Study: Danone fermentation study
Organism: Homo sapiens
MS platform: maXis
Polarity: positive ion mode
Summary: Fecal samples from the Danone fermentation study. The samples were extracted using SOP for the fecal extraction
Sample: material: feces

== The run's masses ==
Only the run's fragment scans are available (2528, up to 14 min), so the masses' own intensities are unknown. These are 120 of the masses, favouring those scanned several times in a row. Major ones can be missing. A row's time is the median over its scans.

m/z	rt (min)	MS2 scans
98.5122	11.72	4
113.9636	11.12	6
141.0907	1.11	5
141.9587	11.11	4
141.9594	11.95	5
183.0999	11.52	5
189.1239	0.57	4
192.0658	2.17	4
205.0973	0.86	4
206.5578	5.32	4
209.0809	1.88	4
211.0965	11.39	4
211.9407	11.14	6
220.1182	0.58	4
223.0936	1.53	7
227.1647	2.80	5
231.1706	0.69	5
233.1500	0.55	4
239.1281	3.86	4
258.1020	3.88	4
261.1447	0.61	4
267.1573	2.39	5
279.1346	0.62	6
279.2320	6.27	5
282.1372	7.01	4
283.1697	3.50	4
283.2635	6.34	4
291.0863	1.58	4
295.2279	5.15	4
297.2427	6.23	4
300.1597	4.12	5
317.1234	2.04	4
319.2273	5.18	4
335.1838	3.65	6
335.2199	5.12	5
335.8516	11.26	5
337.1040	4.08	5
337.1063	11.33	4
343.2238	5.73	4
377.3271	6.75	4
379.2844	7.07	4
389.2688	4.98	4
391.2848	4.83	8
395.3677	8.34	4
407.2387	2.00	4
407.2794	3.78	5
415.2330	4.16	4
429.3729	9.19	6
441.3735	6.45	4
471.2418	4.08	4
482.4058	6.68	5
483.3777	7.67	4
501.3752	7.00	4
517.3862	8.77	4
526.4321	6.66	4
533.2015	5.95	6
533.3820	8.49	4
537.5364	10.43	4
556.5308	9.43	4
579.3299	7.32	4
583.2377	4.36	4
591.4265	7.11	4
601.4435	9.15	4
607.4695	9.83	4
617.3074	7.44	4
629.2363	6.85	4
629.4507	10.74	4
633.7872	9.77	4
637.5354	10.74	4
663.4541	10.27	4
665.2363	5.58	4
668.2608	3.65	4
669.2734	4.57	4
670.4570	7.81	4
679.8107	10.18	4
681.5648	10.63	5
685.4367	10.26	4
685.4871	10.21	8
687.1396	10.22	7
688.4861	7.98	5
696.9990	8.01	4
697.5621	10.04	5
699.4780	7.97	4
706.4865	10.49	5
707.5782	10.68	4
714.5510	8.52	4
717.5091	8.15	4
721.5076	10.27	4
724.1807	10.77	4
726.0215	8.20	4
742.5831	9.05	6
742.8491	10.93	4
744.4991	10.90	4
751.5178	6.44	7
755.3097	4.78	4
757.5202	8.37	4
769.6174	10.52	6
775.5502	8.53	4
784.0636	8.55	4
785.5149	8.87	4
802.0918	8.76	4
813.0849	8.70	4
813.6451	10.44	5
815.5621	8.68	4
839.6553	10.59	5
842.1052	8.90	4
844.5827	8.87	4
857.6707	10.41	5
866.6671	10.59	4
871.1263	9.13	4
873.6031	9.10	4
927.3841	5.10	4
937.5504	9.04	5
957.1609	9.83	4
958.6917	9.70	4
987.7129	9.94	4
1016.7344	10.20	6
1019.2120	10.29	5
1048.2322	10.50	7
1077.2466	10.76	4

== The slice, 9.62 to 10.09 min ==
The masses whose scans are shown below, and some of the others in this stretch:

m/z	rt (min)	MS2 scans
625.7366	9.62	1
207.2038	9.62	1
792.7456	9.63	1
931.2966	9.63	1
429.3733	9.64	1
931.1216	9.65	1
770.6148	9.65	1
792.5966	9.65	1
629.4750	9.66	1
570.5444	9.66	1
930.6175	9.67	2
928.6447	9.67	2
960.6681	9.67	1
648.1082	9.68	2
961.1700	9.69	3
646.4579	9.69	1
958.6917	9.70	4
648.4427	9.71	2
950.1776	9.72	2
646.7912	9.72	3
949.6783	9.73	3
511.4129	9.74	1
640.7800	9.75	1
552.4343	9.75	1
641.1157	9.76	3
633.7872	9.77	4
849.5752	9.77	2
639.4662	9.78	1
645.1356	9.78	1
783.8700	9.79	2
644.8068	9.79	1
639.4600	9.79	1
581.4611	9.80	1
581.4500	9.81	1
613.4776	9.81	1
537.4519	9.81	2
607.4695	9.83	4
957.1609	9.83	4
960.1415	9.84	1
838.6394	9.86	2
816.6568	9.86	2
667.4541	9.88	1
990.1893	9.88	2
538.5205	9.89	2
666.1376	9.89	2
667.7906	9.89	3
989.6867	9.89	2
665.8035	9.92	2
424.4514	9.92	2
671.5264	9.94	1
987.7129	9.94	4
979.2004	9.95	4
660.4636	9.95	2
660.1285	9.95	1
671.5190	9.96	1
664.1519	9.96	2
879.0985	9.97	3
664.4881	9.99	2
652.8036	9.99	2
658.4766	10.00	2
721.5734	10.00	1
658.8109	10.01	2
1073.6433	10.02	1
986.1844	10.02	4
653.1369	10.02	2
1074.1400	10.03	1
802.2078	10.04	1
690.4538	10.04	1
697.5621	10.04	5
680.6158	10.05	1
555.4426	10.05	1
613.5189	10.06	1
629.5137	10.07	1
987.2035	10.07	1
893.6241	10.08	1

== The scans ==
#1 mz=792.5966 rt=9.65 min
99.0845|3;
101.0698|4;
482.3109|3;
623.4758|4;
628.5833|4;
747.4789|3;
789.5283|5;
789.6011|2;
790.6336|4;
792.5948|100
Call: Ion formula probably C44H83NNaO9+. This ion alone may not settle the call.

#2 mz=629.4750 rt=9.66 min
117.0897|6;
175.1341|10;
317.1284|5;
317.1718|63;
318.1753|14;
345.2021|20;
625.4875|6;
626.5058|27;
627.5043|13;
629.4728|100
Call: No confident formula. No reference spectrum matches.

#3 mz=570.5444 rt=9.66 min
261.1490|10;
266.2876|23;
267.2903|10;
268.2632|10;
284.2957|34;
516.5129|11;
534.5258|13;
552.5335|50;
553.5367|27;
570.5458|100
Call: Ion formula C35H72NO4+; adduct and structure open. This scan alone may not settle the call.

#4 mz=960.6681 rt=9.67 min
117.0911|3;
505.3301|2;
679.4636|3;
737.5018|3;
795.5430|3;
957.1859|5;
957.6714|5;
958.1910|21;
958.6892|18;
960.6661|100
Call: By mass alone: 117.0911 C6H13O2+. No confident formula. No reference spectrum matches.

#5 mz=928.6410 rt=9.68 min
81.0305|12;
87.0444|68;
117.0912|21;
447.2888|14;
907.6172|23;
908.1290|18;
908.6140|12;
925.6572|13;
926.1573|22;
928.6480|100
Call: By mass alone: 117.0912 C6H13O2+, 87.0444 C4H7O2+. No confident formula. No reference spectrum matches.

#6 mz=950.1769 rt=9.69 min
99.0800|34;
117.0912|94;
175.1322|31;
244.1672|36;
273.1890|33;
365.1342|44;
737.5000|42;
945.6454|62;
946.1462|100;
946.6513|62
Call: By mass alone: 117.0912 C6H13O2+. No confident formula. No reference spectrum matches.

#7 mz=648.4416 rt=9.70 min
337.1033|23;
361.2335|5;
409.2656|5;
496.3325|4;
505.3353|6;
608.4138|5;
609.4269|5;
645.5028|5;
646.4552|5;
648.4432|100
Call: No confident formula. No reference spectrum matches.

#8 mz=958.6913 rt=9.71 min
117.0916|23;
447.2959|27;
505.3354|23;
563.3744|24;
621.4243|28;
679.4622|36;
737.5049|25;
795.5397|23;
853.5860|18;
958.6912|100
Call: By mass alone: 117.0916 C6H13O2+. No confident formula. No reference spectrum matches.

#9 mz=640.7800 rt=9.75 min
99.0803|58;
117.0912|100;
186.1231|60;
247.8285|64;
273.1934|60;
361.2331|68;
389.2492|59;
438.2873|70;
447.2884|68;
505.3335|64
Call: By mass alone: 117.0912 C6H13O2+. No confident formula. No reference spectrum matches.

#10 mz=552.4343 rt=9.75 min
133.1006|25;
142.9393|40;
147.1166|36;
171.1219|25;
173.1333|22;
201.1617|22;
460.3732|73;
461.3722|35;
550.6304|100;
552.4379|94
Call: Precursor loses C3H9NO2 to 461.3722. By mass alone: 173.1333 C13H17+, 147.1166 C11H15+, 133.1006 C10H13+. No confident formula. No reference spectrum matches.

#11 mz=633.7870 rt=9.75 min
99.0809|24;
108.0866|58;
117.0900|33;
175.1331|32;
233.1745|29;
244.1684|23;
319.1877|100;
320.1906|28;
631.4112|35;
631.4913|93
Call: By mass alone: 99.0809 C6H11O+. No confident formula. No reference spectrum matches.

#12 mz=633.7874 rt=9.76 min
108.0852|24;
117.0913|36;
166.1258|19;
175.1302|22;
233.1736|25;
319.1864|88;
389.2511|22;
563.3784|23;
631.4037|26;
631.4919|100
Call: By mass alone: 117.0913 C6H13O2+. No confident formula. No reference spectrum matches.

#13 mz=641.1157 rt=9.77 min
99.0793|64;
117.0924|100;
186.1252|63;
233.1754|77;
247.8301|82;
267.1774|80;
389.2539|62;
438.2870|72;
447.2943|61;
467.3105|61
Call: Ion formula probably C30H25O16+. This scan alone may not settle the call. Some main peaks are unassigned, so the spectrum may be mixed.

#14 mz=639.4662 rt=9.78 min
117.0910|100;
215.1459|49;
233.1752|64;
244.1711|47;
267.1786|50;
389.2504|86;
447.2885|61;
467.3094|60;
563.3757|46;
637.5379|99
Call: By mass alone: 117.0910 C6H13O2+. No confident formula. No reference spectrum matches.

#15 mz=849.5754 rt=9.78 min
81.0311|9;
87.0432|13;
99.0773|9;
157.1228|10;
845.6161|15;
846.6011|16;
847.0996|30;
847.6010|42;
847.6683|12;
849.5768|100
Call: By mass alone: 157.1228 C9H17O2+. No confident formula. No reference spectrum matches.

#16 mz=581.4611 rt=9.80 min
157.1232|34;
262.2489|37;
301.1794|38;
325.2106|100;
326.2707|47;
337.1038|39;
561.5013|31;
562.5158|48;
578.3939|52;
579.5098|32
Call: No confident formula. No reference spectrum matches.

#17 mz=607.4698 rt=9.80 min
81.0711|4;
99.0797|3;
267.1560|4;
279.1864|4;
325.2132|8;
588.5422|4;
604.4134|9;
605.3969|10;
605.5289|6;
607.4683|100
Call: Ion formula probably C38H64NaO4+. This scan alone may not settle the call.

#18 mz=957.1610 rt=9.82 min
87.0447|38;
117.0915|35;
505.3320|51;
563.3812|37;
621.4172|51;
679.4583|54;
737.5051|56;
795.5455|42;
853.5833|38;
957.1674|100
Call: By mass alone: 117.0915 C6H13O2+, 87.0447 C4H7O2+. No confident formula. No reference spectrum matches.

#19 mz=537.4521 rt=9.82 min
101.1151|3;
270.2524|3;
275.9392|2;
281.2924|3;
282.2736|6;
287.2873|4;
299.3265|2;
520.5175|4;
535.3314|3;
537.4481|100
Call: No confident formula. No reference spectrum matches.

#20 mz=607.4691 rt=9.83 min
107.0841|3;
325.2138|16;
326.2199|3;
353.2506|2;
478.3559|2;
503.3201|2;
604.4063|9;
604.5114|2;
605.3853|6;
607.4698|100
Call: Ion formula probably C38H64NaO4+.

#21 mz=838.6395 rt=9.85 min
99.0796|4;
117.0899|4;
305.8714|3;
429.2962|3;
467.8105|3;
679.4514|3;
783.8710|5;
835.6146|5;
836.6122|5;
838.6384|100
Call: Ion formula C46H89NNaO10+; adduct and structure open. This ion alone may not settle the call.

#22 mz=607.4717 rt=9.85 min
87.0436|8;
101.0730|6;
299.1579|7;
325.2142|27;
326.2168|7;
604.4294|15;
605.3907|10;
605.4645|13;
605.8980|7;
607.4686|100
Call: Ion formula probably C38H64NaO4+. This scan alone may not settle the call.

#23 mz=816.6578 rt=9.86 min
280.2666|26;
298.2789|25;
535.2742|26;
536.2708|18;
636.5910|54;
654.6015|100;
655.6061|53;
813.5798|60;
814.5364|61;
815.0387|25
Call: Ion formula C46H90NO10+; adduct and structure open. This scan alone may not settle the call.

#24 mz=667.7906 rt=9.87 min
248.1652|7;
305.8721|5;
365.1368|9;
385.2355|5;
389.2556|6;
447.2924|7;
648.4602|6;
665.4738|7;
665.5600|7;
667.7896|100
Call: Reads as inorganic or metal-containing ion. This scan alone may not settle the call. (p = 0.70)

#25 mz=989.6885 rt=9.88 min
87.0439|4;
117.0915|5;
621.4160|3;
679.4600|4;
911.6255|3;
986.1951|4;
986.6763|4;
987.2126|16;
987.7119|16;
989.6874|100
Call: By mass alone: 117.0915 C6H13O2+, 87.0439 C4H7O2+. No confident formula. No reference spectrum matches.

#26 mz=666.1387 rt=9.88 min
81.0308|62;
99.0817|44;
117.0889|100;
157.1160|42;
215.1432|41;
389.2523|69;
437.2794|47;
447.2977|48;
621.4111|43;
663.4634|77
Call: Reads as inorganic or metal-containing ion. This scan alone may not settle the call. (p = 0.76)

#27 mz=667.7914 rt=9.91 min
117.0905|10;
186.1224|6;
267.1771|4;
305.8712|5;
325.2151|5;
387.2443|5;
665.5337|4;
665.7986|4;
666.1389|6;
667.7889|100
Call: Reads as inorganic or metal-containing ion. This scan alone may not settle the call. (p = 0.78)

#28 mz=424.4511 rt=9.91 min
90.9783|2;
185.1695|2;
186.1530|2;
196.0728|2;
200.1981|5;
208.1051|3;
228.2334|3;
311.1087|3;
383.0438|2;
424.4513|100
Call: Ion formula probably C28H58NO+. This scan alone may not settle the call.

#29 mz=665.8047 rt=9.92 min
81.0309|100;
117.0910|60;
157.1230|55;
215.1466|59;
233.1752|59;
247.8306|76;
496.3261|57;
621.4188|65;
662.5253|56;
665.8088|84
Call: Reads as inorganic or metal-containing ion. This scan alone may not settle the call. (p = 0.78)

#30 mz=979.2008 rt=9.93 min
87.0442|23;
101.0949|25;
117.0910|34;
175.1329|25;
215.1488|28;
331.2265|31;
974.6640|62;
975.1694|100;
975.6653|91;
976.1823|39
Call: By mass alone: 117.0910 C6H13O2+, 87.0442 C4H7O2+. No confident formula. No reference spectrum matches.

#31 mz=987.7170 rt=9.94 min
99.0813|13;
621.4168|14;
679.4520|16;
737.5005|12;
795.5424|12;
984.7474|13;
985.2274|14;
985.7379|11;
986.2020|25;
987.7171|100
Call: Ion formula probably C57H100N2O9P+.

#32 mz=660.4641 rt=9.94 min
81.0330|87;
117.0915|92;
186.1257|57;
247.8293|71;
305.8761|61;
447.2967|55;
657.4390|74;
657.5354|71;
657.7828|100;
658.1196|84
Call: By mass alone: 117.0915 C6H13O2+. No confident formula. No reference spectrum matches.

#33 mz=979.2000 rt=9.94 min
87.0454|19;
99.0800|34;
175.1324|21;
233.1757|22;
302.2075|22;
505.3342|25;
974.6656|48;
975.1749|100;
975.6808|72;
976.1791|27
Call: No confident formula. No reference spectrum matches.

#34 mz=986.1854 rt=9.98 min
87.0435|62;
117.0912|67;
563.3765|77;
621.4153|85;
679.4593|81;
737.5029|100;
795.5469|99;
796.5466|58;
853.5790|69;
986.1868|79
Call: By mass alone: 117.0912 C6H13O2+, 87.0435 C4H7O2+. No confident formula. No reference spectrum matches.

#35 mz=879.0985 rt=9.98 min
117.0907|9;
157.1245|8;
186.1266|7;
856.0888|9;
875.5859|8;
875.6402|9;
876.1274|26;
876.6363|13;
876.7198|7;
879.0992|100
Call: No confident formula. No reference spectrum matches.

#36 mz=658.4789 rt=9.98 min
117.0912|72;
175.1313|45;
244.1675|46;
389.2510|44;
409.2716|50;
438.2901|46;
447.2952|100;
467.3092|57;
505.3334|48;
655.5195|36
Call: By mass alone: 117.0912 C6H13O2+. No confident formula. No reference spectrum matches.

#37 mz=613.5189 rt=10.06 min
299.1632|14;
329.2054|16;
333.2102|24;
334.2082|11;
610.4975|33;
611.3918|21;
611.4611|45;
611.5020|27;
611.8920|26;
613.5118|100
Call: No confident formula. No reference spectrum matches.

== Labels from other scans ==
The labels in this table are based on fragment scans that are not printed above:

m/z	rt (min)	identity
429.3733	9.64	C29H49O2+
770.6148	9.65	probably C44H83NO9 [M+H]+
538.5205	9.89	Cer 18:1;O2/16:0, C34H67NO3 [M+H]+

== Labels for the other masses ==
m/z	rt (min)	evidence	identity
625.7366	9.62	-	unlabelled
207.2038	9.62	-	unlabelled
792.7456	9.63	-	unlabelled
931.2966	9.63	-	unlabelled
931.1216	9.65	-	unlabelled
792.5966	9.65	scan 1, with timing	probably [M+Na]+ of the molecule that gives 770.6148 (C44H83NO9)
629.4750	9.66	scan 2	unlabelled
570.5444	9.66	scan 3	probably C35H72NO4+
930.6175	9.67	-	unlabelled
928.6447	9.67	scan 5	unlabelled
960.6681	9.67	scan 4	unlabelled
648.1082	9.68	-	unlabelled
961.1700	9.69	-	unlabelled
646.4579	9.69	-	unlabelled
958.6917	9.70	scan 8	unlabelled
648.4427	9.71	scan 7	unlabelled
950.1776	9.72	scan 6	unlabelled
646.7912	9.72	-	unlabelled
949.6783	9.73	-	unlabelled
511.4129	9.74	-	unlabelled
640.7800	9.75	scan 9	unlabelled
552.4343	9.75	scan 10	unlabelled
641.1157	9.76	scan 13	tentatively C30H25O16+ (the spectrum may be mixed)
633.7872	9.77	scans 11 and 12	unlabelled
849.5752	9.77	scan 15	unlabelled
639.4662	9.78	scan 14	unlabelled
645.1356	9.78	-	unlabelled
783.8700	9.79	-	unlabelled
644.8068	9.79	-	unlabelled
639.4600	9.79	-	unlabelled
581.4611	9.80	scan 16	unlabelled
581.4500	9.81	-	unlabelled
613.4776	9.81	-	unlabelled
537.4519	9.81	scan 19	unlabelled
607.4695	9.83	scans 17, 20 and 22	tentatively C38H64NaO4+
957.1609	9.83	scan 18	unlabelled
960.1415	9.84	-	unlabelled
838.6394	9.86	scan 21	probably C46H89NNaO10+
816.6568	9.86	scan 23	probably C46H90NO10+
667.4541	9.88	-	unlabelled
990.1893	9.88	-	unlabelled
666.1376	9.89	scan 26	probably an inorganic or metal-containing ion
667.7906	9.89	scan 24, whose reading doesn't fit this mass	unlabelled
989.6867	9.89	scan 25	unlabelled
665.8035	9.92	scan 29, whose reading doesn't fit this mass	unlabelled
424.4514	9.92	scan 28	tentatively C28H58NO+
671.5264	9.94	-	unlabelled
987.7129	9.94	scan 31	tentatively C57H100N2O9P+
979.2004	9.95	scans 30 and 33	unlabelled
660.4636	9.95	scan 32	unlabelled
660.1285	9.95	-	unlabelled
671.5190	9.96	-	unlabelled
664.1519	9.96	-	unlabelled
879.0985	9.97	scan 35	unlabelled
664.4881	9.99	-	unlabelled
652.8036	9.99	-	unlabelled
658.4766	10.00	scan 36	unlabelled
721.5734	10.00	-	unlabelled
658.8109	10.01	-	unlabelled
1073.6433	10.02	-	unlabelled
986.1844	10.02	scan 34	unlabelled
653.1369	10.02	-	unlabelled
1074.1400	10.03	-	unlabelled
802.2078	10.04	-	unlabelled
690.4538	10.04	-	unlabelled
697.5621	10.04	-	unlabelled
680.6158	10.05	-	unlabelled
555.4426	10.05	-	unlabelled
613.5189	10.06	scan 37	unlabelled
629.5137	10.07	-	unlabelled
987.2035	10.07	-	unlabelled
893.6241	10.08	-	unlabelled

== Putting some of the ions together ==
- At 9.65 min, 2 masses probably come from one molecule, C44H83NO9: 770.6148 [M+H]+ and 792.5966 [M+Na]+.